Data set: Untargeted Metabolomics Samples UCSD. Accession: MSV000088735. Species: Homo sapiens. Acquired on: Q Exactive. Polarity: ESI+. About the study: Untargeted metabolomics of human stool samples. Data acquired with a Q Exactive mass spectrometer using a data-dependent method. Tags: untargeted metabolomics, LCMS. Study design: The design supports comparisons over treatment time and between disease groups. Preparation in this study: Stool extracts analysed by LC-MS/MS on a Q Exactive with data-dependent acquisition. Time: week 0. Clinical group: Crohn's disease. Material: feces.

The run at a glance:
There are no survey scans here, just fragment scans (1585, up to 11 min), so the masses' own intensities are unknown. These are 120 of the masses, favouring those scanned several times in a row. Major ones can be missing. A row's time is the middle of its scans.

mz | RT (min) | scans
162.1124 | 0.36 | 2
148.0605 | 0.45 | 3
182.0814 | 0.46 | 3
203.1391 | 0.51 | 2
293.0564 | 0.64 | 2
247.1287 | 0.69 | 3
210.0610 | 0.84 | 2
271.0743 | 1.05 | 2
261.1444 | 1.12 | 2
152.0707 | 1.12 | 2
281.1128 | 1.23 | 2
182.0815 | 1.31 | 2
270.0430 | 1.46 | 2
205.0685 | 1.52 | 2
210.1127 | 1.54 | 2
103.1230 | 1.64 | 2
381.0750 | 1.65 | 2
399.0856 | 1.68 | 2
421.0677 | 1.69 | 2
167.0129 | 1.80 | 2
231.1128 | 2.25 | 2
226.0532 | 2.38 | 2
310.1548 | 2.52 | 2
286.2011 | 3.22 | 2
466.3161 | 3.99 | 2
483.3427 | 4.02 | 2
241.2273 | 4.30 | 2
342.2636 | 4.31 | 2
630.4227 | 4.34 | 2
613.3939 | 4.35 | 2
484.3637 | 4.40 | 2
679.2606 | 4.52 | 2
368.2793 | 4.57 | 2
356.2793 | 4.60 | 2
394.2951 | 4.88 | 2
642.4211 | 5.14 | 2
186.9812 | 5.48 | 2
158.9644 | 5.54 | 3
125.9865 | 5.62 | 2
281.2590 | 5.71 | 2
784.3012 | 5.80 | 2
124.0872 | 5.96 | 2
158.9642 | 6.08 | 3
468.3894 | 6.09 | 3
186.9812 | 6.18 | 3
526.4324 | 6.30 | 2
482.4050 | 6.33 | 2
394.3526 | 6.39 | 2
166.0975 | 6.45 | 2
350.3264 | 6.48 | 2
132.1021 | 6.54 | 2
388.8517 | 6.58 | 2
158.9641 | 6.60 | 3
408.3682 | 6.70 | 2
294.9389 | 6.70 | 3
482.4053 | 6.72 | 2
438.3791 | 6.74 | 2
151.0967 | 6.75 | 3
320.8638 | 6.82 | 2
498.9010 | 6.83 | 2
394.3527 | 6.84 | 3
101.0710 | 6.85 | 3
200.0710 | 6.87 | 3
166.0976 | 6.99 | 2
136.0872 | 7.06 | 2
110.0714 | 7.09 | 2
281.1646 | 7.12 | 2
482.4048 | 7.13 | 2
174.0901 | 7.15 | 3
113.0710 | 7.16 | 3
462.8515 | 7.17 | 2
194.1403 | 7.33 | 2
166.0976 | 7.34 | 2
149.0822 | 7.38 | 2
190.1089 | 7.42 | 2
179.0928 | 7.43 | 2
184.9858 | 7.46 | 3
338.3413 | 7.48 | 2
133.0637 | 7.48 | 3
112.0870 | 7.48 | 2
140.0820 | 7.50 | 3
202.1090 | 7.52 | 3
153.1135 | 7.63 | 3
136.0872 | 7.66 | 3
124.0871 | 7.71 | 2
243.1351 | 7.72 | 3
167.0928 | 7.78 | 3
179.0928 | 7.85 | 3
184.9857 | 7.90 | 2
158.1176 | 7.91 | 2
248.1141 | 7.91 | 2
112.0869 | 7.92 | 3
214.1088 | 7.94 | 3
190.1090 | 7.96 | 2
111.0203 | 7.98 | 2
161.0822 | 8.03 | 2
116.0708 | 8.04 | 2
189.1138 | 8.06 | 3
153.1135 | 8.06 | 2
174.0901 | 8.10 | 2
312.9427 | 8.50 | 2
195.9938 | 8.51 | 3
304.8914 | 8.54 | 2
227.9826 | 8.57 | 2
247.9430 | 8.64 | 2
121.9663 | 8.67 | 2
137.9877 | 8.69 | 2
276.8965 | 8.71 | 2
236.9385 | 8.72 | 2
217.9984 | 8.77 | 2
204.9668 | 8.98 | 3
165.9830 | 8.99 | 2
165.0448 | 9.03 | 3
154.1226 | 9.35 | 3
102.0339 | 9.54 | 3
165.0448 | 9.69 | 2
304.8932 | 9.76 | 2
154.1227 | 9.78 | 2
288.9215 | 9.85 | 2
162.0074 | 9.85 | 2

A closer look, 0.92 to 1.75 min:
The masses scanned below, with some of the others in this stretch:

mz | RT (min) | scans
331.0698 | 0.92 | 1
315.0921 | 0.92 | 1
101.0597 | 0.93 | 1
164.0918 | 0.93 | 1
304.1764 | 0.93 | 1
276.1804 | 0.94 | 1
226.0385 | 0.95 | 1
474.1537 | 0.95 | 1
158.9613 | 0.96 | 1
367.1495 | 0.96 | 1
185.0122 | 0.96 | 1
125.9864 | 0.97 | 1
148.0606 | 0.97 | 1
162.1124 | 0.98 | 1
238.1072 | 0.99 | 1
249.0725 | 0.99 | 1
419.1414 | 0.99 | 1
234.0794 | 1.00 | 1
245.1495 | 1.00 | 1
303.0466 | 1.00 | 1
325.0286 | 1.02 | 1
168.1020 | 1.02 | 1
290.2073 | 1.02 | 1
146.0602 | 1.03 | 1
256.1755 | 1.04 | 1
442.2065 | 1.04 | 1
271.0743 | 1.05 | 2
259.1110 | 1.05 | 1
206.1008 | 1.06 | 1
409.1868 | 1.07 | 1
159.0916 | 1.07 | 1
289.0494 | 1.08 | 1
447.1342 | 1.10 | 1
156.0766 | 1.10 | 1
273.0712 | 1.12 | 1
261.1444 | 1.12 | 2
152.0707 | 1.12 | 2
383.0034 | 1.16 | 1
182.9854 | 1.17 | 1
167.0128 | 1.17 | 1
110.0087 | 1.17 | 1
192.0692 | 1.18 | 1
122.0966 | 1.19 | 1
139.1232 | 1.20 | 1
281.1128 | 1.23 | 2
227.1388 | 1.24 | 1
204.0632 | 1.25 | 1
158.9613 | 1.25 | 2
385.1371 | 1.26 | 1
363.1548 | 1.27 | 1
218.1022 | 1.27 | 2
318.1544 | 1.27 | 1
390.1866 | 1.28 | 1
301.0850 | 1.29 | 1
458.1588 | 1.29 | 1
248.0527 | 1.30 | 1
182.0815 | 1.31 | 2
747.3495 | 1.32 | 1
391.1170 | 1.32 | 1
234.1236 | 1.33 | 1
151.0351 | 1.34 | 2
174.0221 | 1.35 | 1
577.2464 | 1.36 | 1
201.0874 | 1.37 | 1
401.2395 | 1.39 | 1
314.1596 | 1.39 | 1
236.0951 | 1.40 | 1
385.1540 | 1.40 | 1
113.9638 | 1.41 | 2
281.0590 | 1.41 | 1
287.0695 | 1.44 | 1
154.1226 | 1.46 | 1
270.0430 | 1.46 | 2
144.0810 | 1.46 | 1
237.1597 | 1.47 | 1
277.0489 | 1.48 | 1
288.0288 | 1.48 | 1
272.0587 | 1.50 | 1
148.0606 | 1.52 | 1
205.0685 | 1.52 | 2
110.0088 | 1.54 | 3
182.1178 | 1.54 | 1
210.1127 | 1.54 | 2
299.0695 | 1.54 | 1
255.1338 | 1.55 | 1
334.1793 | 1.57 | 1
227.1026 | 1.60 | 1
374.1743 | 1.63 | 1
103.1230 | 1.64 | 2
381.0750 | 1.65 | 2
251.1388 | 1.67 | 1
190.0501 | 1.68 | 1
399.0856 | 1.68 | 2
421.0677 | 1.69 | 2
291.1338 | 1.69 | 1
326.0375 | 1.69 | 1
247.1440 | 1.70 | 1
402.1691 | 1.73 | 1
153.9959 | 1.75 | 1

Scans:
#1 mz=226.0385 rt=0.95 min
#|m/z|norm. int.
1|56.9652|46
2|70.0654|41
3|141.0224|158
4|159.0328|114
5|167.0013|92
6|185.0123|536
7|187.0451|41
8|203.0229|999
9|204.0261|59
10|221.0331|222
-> Reads as metal adduct ion. Confidence 0.80.

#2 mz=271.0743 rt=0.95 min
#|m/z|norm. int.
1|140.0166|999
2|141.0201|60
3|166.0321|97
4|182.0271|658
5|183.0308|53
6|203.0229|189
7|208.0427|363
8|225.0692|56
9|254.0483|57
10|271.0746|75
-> Likely 3-(Cystein-S-yl)paracetamol, CC(=O)Nc1ccc(O)c(SCC(N)C(=O)O)c1 (C11H14N2O4S, [M+H]+). Confidence 0.75. Likely class: Carboxylic acids and derivatives.
Chance of each structure for C11H14N2O4S [M+H]+: 3-(Cystein-S-yl)paracetamol, CC(=O)Nc1ccc(O)c(SCC(N)C(=O)O)c1: 0.75 | something else: 0.25
Assigned peaks: m/z 271.0746 C11H15N2O4S+ (precursor) | m/z 254.0483 C11H12NO4S+ (NH3 lost) | m/z 225.0692 C10H13N2O2S+ (CH2O2 lost) | m/z 208.0427 C10H10NO2S+ (CH5NO2 lost) | m/z 182.0271 C8H8NO2S+ (C3H7NO2 lost) | m/z 166.0321 C8H8NOS+ | m/z 140.0166 C6H6NOS+

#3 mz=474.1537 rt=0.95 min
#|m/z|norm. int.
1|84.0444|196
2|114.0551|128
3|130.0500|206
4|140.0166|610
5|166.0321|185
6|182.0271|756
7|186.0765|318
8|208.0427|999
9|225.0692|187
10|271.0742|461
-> Precursor loses C8H13NO5 to 271.0742. Formula candidates: C19H28N3O9S+, score 0.53. Top candidate: [M+H]+ of C19H27N3O9S. Assuming C19H28N3O9S+: assigned ions: 271.0742 C11H15N2O4S+, 208.0427 C10H10NO2S+, 186.0765 C8H12NO4+, 182.0271 C8H8NO2S+, 166.0321 C8H8NOS+, 140.0166 C6H6NOS+, 130.0500 C5H8NO3+, 114.0551 C5H8NO2+, 84.0444 C4H6NO+.

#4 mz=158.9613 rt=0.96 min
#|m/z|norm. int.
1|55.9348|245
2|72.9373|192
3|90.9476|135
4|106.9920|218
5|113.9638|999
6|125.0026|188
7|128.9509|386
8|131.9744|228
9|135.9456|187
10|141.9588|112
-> Reads as inorganic or metal-containing ion. Confidence 0.80.

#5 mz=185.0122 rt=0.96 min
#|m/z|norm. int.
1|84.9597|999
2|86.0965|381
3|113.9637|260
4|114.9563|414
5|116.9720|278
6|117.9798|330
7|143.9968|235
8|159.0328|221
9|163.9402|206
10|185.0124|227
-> No confident match or formula.

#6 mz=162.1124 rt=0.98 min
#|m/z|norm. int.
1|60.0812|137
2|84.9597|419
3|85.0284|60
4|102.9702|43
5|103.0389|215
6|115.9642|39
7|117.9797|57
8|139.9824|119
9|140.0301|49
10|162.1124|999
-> The ion is C7H16NO3+.

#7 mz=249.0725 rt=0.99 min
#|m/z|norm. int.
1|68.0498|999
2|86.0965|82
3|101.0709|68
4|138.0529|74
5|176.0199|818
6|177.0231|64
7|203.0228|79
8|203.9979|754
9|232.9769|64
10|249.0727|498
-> Low-mass fragments fit 101.0709 C4H9N2O+.

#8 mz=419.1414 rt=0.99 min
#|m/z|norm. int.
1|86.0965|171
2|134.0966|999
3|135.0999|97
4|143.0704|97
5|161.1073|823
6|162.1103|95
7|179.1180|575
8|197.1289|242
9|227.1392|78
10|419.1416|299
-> Low-mass fragments fit 161.1073 C10H13N2+, 143.0704 C7H11O3+, 134.0966 C9H12N+, 86.0965 C5H12N+. Commonly read as 86.0965 (leucine or isoleucine immonium), though other structures fit. Formula candidates: C15H23N4O10+, score 0.12.

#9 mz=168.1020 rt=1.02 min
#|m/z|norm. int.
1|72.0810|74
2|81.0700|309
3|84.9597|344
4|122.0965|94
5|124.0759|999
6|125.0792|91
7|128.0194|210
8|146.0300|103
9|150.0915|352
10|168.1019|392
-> Ion C9H14NO2+, likely [M+H]+ of C9H13NO2; structure open. Confidence 0.76.
Chance of each structure for C9H13NO2 [M+H]+: pyrithyldione, CCC1(CC)C(=O)C=CN=C1O: 0.11 | something else: 0.89
Assigned peaks: m/z 168.1019 C9H14NO2+ (precursor) | m/z 150.0915 C9H12NO+ (H2O lost) | m/z 124.0759 C7H10NO+ (C2H4O lost) | m/z 122.0965 C8H12N+ (CH2O2 lost) | m/z 81.0700 C6H9+ (C3H5NO2 lost) | m/z 72.0810 C4H10N+ (C5H4O2 lost)

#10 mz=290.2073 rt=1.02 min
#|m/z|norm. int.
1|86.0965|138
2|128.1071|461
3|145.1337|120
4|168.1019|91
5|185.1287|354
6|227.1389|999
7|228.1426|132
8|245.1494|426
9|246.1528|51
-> Precursor loses C2H7N to 245.1494. Low-mass fragments fit 145.1337 C7H17N2O+, 128.1071 C7H14NO+, 86.0965 C5H12N+. Formula candidates: C13H28N3O4+, score 0.50.

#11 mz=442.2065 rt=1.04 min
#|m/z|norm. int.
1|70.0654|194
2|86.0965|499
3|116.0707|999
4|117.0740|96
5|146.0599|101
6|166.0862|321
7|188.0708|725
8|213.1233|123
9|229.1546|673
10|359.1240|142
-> Low-mass fragments fit 116.0707 C5H10NO2+, 86.0965 C5H12N+, 70.0654 C4H8N+. Commonly read as 86.0965 (leucine or isoleucine immonium), 70.0654 (proline immonium), though other structures fit.

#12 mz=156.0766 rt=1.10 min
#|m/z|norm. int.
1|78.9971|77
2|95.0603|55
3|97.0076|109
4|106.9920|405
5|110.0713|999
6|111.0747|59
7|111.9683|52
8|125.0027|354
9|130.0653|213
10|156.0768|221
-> Best structure, with high confidence: histidine, NC(Cc1c[nH]cn1)C(=O)O (C6H9N3O2, [M+H]+).

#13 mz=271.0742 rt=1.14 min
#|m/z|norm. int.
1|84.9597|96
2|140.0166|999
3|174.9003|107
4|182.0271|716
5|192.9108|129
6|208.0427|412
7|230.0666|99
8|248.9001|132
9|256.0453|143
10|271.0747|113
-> Tentatively 3-(Cystein-S-yl)paracetamol, CC(=O)Nc1ccc(O)c(SCC(N)C(=O)O)c1 (C11H14N2O4S, [M+H]+). Confidence 0.61. Likely class: Carboxylic acids and derivatives.
Chance of each structure for C11H14N2O4S [M+H]+: 3-(Cystein-S-yl)paracetamol, CC(=O)Nc1ccc(O)c(SCC(N)C(=O)O)c1: 0.61 | something else: 0.39
Assigned peaks: m/z 271.0747 C11H15N2O4S+ (precursor) | m/z 208.0427 C10H10NO2S+ (CH5NO2 lost) | m/z 182.0271 C8H8NO2S+ (C3H7NO2 lost) | m/z 140.0166 C6H6NOS+

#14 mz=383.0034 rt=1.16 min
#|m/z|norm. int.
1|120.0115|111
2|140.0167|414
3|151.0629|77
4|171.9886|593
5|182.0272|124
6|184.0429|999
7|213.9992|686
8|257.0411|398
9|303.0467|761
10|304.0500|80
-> Precursor loses SO3 to 303.0467. Formula candidates: C14H12ClN4O3S2+, score 0.09.

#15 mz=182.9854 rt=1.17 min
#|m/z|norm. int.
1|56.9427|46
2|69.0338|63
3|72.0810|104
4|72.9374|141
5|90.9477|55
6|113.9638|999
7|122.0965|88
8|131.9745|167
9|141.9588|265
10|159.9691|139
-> Reads as inorganic or metal-containing ion. Confidence 0.80.

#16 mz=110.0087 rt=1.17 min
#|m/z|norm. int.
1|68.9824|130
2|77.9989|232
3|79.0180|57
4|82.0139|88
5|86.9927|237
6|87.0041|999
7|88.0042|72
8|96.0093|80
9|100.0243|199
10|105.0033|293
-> Likely magnesium adduct ion: MgC3H4NO2+. Confidence 0.94.

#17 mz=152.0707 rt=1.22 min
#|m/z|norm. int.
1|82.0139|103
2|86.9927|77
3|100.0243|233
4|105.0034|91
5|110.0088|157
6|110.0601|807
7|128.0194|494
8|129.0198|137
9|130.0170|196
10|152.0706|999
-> Tentatively Acetaminophen, CC(=O)Nc1ccc(O)cc1 (C8H9NO2, [M+H]+).

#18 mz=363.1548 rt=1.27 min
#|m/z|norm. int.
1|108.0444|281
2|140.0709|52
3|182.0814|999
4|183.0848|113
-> Ion formula probably C18H23N2O6+. Confidence 0.66.
Assigned peaks: m/z 182.0814 C9H12NO3+ | m/z 140.0709 C7H10NO2+ | m/z 108.0444 C6H6NO+

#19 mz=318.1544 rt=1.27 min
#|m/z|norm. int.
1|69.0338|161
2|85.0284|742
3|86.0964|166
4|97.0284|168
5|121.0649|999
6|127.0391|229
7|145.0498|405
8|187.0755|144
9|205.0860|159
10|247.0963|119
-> Tentatively Salidroside, OCC1OC(OCCc2ccc(O)cc2)C(O)C(O)C1O or a related isomer (C14H20O7, [M+NH4]+). Confidence 0.66. Likely class: Organooxygen compounds.
Assigned peaks: m/z 247.0963 C14H15O4+ | m/z 205.0860 C12H13O3+ | m/z 187.0755 C12H11O2+ | m/z 145.0498 C6H9O4+ | m/z 127.0391 C6H7O3+ | m/z 121.0649 C8H9O+ | m/z 97.0284 C5H5O2+ | m/z 85.0284 C4H5O2+ | m/z 69.0338 C4H5O+

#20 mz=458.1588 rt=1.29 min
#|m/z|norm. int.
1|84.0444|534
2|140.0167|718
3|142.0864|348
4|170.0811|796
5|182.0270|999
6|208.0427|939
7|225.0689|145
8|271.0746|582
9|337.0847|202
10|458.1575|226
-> Formula candidates: C19H28N3O8S+, score 0.61. Top candidate: [M+H]+ of C19H27N3O8S. Assuming C19H28N3O8S+: assigned ions: 337.0847 C15H17N2O5S+, 271.0746 C11H15N2O4S+, 225.0689 C10H13N2O2S+, 208.0427 C10H10NO2S+, 182.0270 C8H8NO2S+, 170.0811 C8H12NO3+, 142.0864 C7H12NO2+, 140.0167 C6H6NOS+, 84.0444 C4H6NO+.

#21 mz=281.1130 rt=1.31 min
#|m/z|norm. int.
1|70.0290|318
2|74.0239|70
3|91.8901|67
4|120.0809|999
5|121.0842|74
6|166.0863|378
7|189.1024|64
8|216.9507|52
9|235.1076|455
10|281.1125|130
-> Tentatively beta-aspartyl-phenylalanine, NC(CC(=O)NC(Cc1ccccc1)C(=O)O)C(=O)O (C13H16N2O5, [M+H]+). Confidence 0.61.
Chance of each structure for C13H16N2O5 [M+H]+: beta-aspartyl-phenylalanine, NC(CC(=O)NC(Cc1ccccc1)C(=O)O)C(=O)O: 0.61 | Asp-Phe, NC(CC(=O)O)C(=O)NC(Cc1ccccc1)C(=O)O: 0.05 | something else: 0.34
Assigned peaks: m/z 281.1125 C13H17N2O5+ (precursor) | m/z 235.1076 C12H15N2O3+ (CH2O2 lost) | m/z 189.1024 C11H13N2O+ (C2H4O4 lost) | m/z 166.0863 C9H12NO2+ | m/z 120.0809 C8H10N+ | m/z 74.0239 C2H4NO2+ | m/z 70.0290 C3H4NO+

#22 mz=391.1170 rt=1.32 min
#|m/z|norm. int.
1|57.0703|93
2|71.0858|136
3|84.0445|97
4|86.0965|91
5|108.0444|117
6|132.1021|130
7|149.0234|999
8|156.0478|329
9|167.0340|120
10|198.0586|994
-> Tentatively CSc1cc(NC(C)=O)ccc1OC1OC(C(=O)O)C(O)C(O)C1O or a related isomer (C15H19NO8S, [M+NH4]+). Confidence 0.59. Likely class: Organooxygen compounds.
Assigned peaks: m/z 198.0586 C9H12NO2S+ | m/z 167.0340 C8H7O4+ | m/z 156.0478 C7H10NOS+ | m/z 149.0234 C8H5O3+ | m/z 132.1021 C6H14NO2+ | m/z 108.0444 C6H6NO+ | m/z 86.0965 C5H12N+ | m/z 84.0445 C4H6NO+ | m/z 71.0858 C5H11+ | m/z 57.0703 C4H9+

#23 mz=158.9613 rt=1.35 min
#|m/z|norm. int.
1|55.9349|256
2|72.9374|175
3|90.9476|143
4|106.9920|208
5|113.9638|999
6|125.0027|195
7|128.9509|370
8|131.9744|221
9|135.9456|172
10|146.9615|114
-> Reads as salt cluster ion. Confidence 0.80.

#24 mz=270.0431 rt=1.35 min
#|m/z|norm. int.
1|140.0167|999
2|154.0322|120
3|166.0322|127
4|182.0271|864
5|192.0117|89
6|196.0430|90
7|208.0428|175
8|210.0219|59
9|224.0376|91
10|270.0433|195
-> Tentatively 3-(5-acetamido-2-hydroxyphenyl)sulfanyl-2-oxopropanoic acid, CC(=O)Nc1ccc(O)c(SCC(=O)C(=O)O)c1 (C11H11NO5S, [M+H]+). Confidence 0.53.
Chance of each structure for C11H11NO5S [M+H]+: 3-(5-acetamido-2-hydroxyphenyl)sulfanyl-2-oxopropanoic acid, CC(=O)Nc1ccc(O)c(SCC(=O)C(=O)O)c1: 0.53 | something else: 0.47
Assigned peaks: m/z 270.0433 C11H12NO5S+ (precursor) | m/z 224.0376 C10H10NO3S+ (CH2O2 lost) | m/z 210.0219 C9H8NO3S+ (C2H4O2 lost) | m/z 208.0428 C10H10NO2S+ (CH2O3 lost) | m/z 196.0430 C9H10NO2S+ (C2H2O3 lost) | m/z 192.0117 C9H6NO2S+ (C2H6O3 lost) | m/z 182.0271 C8H8NO2S+ (C3H4O3 lost) | m/z 166.0322 C8H8NOS+ | m/z 154.0322 C7H8NOS+ | m/z 140.0167 C6H6NOS+

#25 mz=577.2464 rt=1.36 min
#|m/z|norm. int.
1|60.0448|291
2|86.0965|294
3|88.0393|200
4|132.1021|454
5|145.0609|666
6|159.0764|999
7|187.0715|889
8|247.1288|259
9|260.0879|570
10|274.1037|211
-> Ion C22H37N6O12+, likely [M+H]+ of C22H36N6O12; structure open. Confidence 0.97. Likely class: Carboxylic acids and derivatives.
Assigned peaks: m/z 274.1037 C10H16N3O6+ | m/z 260.0879 C9H14N3O6+ | m/z 247.1288 C10H19N2O5+ | m/z 187.0715 C7H11N2O4+ | m/z 159.0764 C6H11N2O3+ | m/z 145.0609 C5H9N2O3+ | m/z 132.1021 C6H14NO2+ | m/z 88.0393 C3H6NO2+ | m/z 86.0965 C5H12N+ | m/z 60.0448 C2H6NO+

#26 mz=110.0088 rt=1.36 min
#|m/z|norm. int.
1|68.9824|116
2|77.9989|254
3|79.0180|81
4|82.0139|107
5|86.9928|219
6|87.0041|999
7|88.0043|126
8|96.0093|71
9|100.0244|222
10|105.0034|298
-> Likely magnesium adduct ion: MgC3H4NO2+. Confidence 0.94.

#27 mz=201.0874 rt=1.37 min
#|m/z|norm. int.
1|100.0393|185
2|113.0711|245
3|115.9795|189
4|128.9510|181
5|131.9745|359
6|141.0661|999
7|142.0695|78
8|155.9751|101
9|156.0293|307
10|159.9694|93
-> Precursor loses C2H7N to 156.0293, C2H4O2 to 141.0661. Low-mass fragments fit 156.0293 C6H6NO4+, 141.0661 C6H9N2O2+, 113.0711 C5H9N2O+, 100.0393 C4H6NO2+.

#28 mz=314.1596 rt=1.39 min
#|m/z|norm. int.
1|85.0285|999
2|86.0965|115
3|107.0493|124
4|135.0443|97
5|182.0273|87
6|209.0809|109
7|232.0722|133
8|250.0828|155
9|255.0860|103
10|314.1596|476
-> Ion C15H24NO6+, likely [M+H]+ of C15H23NO6; structure open. Confidence 0.87. Likely class: Fatty Acyls.
Assigned peaks: m/z 314.1596 C15H24NO6+ (precursor) | m/z 255.0860 C12H15O6+ (C3H9N lost) | m/z 250.0828 C13H14O5+• | m/z 232.0722 C13H12O4+• | m/z 209.0809 C11H13O4+ | m/z 135.0443 C8H7O2+ | m/z 107.0493 C7H7O+ | m/z 86.0965 C5H12N+ | m/z 85.0285 C4H5O2+

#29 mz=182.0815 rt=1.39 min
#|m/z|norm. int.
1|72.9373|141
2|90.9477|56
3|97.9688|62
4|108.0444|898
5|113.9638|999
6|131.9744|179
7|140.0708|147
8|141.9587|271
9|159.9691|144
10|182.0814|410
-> Ion C9H12NO3+, likely [M+H]+ of C9H11NO3; structure open. Some main peaks are unassigned, so the spectrum may be mixed.

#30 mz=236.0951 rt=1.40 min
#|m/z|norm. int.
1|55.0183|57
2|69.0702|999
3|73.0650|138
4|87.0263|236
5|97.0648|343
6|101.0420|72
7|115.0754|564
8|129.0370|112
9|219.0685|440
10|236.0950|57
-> The ion is C9H18NO4S+. Confidence 1.00. Likely class: Carboxylic acids and derivatives.
Assigned peaks: m/z 236.0950 C9H18NO4S+ (precursor) | m/z 219.0685 C9H15O4S+ (NH3 lost) | m/z 129.0370 C6H9OS+ | m/z 115.0754 C6H11O2+ | m/z 101.0420 C5H9S+ | m/z 97.0648 C6H9O+ | m/z 87.0263 C4H7S+ | m/z 73.0650 C4H9O+ | m/z 69.0702 C5H9+ | m/z 55.0183 C3H3O+

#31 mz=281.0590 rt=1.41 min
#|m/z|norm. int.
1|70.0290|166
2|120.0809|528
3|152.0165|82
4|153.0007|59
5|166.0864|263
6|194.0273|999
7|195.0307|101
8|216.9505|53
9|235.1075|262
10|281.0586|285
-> Formula candidates: C12H13N2O4S+, score 0.77. Top candidate: [M+H]+ of C12H12N2O4S. Assuming C12H13N2O4S+: peaks explained: 194.0273 C9H8NO2S+, 166.0864 C9H12NO2+, 153.0007 C7H5O2S+, 152.0165 C7H6NOS+, 120.0809 C8H10N+, 70.0290 C3H4NO+.

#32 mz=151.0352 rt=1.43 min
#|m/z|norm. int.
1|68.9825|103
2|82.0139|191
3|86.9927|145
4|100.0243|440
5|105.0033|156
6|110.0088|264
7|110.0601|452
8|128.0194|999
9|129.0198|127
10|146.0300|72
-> Likely magnesium adduct ion: MgC5H7N2O2+. This scan alone may not settle the call. Confidence 0.77.

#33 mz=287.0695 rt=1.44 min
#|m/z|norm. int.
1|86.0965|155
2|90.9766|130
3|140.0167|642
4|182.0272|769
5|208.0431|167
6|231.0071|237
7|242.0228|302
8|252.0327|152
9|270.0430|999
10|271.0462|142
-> Appears at about the same time as scan 24, and the two masses fit one molecule, C11H11NO5S, as [M+H]+ there and [M+NH4]+ here. So this ion is probably C11H15N2O5S+.
Assigned peaks: m/z 270.0430 C11H12NO5S+ (NH3 lost) | m/z 252.0327 C11H10NO4S+ (H2O + NH3 lost) | m/z 231.0071 C7H7N2O5S+ (C4H8 lost) | m/z 208.0431 C10H10NO2S+ (CH5NO3 lost) | m/z 182.0272 C8H8NO2S+ | m/z 140.0167 C6H6NOS+ | m/z 86.0965 C5H12N+

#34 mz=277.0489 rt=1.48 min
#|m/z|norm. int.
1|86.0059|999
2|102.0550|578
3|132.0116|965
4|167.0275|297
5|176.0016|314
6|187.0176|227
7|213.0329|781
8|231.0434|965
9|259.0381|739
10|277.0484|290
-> Ion C9H13N2O6S+, likely [M+H]+ of C9H12N2O6S; structure open. Confidence 0.96. Likely class: Carboxylic acids and derivatives.
Chance of each structure for C9H12N2O6S [M+H]+: CC(O)C(NC(=O)C1=NC(C(=O)O)CS1)C(=O)O (in silico): 0.20 | something else: 0.80
Assigned peaks: m/z 277.0484 C9H13N2O6S+ (precursor) | m/z 259.0381 C9H11N2O5S+ (H2O lost) | m/z 231.0434 C8H11N2O4S+ (CH2O2 lost) | m/z 213.0329 C8H9N2O3S+ (CH2O2 + H2O lost) | m/z 187.0176 C6H7N2O3S+ (C3H6O3 lost) | m/z 176.0016 C5H6NO4S+ | m/z 167.0275 C7H7N2OS+ | m/z 132.0116 C4H6NO2S+ | m/z 102.0550 C4H8NO2+ | m/z 86.0059 C3H4NS+

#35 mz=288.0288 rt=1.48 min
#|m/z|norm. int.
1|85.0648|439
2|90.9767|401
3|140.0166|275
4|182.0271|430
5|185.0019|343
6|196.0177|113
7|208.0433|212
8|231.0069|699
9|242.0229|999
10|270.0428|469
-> Precursor loses CH2O2 to 242.0229. Low-mass fragments fit 85.0648 C5H9O+.

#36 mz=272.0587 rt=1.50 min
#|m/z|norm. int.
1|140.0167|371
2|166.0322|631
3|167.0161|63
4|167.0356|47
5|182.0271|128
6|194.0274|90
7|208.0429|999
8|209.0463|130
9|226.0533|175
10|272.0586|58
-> Ion C11H14NO5S+, likely [M+H]+ of C11H13NO5S; structure open. Confidence 0.99.
Chance of each structure for C11H13NO5S [M+H]+: CC(=O)Nc1ccc(O)c(SCC(O)C(=O)O)c1 (in silico): 0.22 | something else: 0.78
Assigned peaks: m/z 272.0586 C11H14NO5S+ (precursor) | m/z 226.0533 C10H12NO3S+ (CH2O2 lost) | m/z 208.0429 C10H10NO2S+ (CH2O2 + H2O lost) | m/z 194.0274 C9H8NO2S+ (C2H6O3 lost) | m/z 182.0271 C8H8NO2S+ (C3H6O3 lost) | m/z 167.0161 C8H7O2S+ | m/z 166.0322 C8H8NOS+ | m/z 140.0167 C6H6NOS+

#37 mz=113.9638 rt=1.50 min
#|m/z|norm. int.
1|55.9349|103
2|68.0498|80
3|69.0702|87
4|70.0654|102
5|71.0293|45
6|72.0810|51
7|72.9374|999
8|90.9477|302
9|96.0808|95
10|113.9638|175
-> Likely iron adduct ion: FeC2H4NO+. Confidence 0.97.

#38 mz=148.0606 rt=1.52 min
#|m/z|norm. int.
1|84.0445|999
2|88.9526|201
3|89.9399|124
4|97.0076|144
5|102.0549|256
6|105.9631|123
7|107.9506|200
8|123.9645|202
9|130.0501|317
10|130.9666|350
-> The ion is C5H10NO4+. May be an in-source fragment.

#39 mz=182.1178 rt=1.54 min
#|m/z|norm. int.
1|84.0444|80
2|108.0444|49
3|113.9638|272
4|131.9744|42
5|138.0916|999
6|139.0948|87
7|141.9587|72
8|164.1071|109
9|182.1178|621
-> Ion formula probably C10H16NO2+. May be an in-source fragment. Confidence 0.56.
Assigned peaks: m/z 182.1178 C10H16NO2+ (precursor) | m/z 164.1071 C10H14NO+ (H2O lost) | m/z 138.0916 C8H12NO+ (C2H4O lost) | m/z 108.0444 C6H6NO+ (C4H10O lost) | m/z 84.0444 C4H6NO+ (C6H10O lost)

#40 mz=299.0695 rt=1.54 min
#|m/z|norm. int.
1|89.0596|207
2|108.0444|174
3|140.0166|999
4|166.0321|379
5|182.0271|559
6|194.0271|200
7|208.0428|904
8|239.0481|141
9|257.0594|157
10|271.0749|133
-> Ion C12H15N2O5S+, likely [M+H]+ of C12H14N2O5S; structure open. Confidence 0.94. Likely class: Carboxylic acids and derivatives.
Chance of each structure for C12H14N2O5S [M+H]+: CC(=O)Nc1ccc(O)c(SCC(NC=O)C(=O)O)c1 (in silico): 0.21 | something else: 0.79
Assigned peaks: m/z 271.0749 C11H15N2O4S+ (CO lost) | m/z 257.0594 C10H13N2O4S+ (C2H2O lost) | m/z 239.0481 C10H11N2O3S+ (C2H4O2 lost) | m/z 208.0428 C10H10NO2S+ (C2H5NO3 lost) | m/z 194.0271 C9H8NO2S+ | m/z 182.0271 C8H8NO2S+ | m/z 166.0321 C8H8NOS+ | m/z 140.0166 C6H6NOS+ | m/z 108.0444 C6H6NO+ | m/z 89.0596 C4H9O2+

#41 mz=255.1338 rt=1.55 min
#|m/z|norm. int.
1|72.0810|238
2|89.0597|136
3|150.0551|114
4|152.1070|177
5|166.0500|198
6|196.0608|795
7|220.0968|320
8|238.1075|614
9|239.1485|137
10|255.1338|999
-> The ion is C12H19N2O4+. Confidence 0.98.
Assigned peaks: m/z 255.1338 C12H19N2O4+ (precursor) | m/z 238.1075 C12H16NO4+ (NH3 lost) | m/z 220.0968 C12H14NO3+ (H2O + NH3 lost) | m/z 196.0608 C9H10NO4+ (C3H9N lost) | m/z 166.0500 C8H8NO3+ (C4H11NO lost) | m/z 152.1070 C9H14NO+ | m/z 150.0551 C8H8NO2+ | m/z 89.0597 C4H9O2+ | m/z 72.0810 C4H10N+

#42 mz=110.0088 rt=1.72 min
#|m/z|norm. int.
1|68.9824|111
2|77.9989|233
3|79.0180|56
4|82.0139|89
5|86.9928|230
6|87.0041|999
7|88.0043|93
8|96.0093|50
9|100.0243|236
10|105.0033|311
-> Likely magnesium adduct ion: MgC3H4NO2+. Confidence 0.94.

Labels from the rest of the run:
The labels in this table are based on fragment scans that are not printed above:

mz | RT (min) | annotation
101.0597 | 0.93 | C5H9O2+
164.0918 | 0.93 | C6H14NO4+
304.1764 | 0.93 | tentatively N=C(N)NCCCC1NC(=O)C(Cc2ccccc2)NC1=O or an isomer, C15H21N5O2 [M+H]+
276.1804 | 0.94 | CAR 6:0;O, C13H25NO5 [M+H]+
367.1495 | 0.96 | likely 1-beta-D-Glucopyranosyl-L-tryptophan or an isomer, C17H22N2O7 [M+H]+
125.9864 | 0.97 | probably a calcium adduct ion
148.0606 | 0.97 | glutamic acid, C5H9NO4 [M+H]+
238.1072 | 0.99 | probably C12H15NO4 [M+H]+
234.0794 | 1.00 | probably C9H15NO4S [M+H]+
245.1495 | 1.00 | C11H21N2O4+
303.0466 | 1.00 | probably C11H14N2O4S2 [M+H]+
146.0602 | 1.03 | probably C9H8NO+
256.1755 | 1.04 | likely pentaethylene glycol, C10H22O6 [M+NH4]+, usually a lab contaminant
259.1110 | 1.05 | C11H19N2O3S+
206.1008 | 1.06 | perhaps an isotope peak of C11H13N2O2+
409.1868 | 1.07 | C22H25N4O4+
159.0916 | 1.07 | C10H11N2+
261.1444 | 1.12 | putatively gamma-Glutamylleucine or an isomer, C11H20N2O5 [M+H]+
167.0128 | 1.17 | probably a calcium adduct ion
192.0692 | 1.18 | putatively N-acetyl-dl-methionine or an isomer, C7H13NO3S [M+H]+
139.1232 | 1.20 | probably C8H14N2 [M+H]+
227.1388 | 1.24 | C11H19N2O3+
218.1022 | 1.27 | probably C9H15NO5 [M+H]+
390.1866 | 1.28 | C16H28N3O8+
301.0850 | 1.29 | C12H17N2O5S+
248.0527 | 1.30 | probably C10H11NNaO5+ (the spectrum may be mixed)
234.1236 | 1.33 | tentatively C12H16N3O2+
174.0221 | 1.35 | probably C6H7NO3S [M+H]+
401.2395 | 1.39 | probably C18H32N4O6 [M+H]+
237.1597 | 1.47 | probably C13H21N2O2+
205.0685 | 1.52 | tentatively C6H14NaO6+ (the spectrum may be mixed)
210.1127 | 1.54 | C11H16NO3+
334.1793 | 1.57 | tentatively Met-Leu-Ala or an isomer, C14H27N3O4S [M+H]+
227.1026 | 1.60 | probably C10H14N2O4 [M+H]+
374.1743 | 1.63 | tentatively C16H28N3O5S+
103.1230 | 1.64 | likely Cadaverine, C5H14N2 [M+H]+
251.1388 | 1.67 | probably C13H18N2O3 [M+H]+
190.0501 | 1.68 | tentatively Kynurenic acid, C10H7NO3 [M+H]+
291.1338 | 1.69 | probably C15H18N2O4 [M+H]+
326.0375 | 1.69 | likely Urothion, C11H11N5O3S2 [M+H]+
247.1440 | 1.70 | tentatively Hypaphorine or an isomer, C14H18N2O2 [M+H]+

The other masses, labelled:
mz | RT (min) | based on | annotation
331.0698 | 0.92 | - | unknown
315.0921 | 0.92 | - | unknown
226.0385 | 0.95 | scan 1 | probably a metal adduct ion
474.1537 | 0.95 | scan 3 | unknown
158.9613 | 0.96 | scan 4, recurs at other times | probably an inorganic or metal-containing ion (perhaps background, or a peak's tail)
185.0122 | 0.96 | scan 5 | unknown
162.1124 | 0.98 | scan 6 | probably C7H16NO3+
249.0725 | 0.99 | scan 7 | unknown
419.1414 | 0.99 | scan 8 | unknown
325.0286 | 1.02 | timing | probably [M+Na]+ of the molecule that gives 303.0466 (C11H14N2O4S2)
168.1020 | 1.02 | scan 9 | probably C9H13NO2 [M+H]+
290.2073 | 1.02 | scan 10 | unknown
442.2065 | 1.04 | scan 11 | unknown
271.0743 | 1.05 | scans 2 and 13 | likely 3-(Cystein-S-yl)paracetamol, C11H14N2O4S [M+H]+
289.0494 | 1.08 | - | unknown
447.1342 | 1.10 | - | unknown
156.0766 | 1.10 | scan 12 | likely histidine, C6H9N3O2 [M+H]+
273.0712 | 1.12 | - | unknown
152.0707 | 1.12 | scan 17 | tentatively Acetaminophen, C8H9NO2 [M+H]+
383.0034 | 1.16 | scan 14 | unknown
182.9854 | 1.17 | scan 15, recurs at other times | probably an inorganic or metal-containing ion (perhaps background, or a peak's tail)
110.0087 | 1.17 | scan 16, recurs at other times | probably a magnesium adduct ion (perhaps background, or a peak's tail)
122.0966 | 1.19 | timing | probably [M+H-NH3]+ of the molecule that gives 139.1232 (C8H14N2)
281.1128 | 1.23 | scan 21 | tentatively beta-aspartyl-phenylalanine, C13H16N2O5 [M+H]+
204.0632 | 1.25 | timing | probably [M+Na]+ of the molecule that gives 182.0815 (C9H11NO3)
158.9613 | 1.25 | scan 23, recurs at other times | probably a salt cluster ion (perhaps background, or a peak's tail)
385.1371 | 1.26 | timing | probably [2M+Na]+ of the molecule that gives 182.0815 (C9H11NO3)
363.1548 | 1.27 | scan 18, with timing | probably [2M+H]+ of the molecule that gives 182.0815 (C9H11NO3)
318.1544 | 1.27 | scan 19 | tentatively Salidroside or an isomer, C14H20O7 [M+NH4]+
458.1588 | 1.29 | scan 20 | unknown
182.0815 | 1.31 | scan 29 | probably C9H11NO3 [M+H]+ (the spectrum may be mixed)
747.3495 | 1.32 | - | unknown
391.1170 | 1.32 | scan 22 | tentatively CSc1cc(NC(C)=O)ccc1OC1OC(C(=O)O)C(O)C(O)C1O or an isomer, C15H19NO8S [M+NH4]+
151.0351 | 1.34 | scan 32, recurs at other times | probably a magnesium adduct ion (perhaps background, or a peak's tail)
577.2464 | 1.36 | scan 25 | probably C22H36N6O12 [M+H]+
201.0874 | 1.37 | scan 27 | unknown
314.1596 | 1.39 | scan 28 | probably C15H23NO6 [M+H]+
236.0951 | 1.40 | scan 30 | C9H18NO4S+
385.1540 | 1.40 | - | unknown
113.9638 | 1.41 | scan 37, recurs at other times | probably an iron adduct ion (perhaps background, or a peak's tail)
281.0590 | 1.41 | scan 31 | unknown
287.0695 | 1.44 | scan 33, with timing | probably [M+NH4]+ of the molecule that gives 270.0430 (C11H11NO5S)
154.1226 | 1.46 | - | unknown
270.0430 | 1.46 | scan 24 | tentatively 3-(5-acetamido-2-hydroxyphenyl)sulfanyl-2-oxopropanoic acid, C11H11NO5S [M+H]+
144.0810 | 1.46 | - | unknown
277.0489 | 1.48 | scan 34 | probably C9H12N2O6S [M+H]+
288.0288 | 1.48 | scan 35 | unknown
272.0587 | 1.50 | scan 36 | probably C11H13NO5S [M+H]+
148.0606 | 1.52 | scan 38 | probably C5H10NO4+
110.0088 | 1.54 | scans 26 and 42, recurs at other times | probably a magnesium adduct ion (perhaps background, or a peak's tail)
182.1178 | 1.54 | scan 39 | tentatively C10H16NO2+
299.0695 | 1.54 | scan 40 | probably C12H14N2O5S [M+H]+
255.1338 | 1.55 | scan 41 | C12H19N2O4+
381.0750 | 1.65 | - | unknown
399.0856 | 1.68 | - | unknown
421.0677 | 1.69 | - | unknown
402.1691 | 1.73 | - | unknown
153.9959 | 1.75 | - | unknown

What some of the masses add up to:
- At 1.00 min, 2 masses probably come from one molecule, C11H14N2O4S2: 303.0466 [M+H]+ and 325.0286 [M+Na]+.
- At 1.20 min, 2 masses probably come from one molecule, C8H14N2: 139.1232 [M+H]+ and 122.0966 [M+H-NH3]+.
- At 1.31 min, 4 masses probably come from one molecule, C9H11NO3: 182.0815 [M+H]+, 204.0632 [M+Na]+, 363.1548 [2M+H]+ and 385.1371 [2M+Na]+.
- At 1.46 min, 2 masses probably come from one molecule, tentatively 3-(5-acetamido-2-hydroxyphenyl)sulfanyl-2-oxopropanoic acid (C11H11NO5S): 270.0430 [M+H]+ and 287.0695 [M+NH4]+.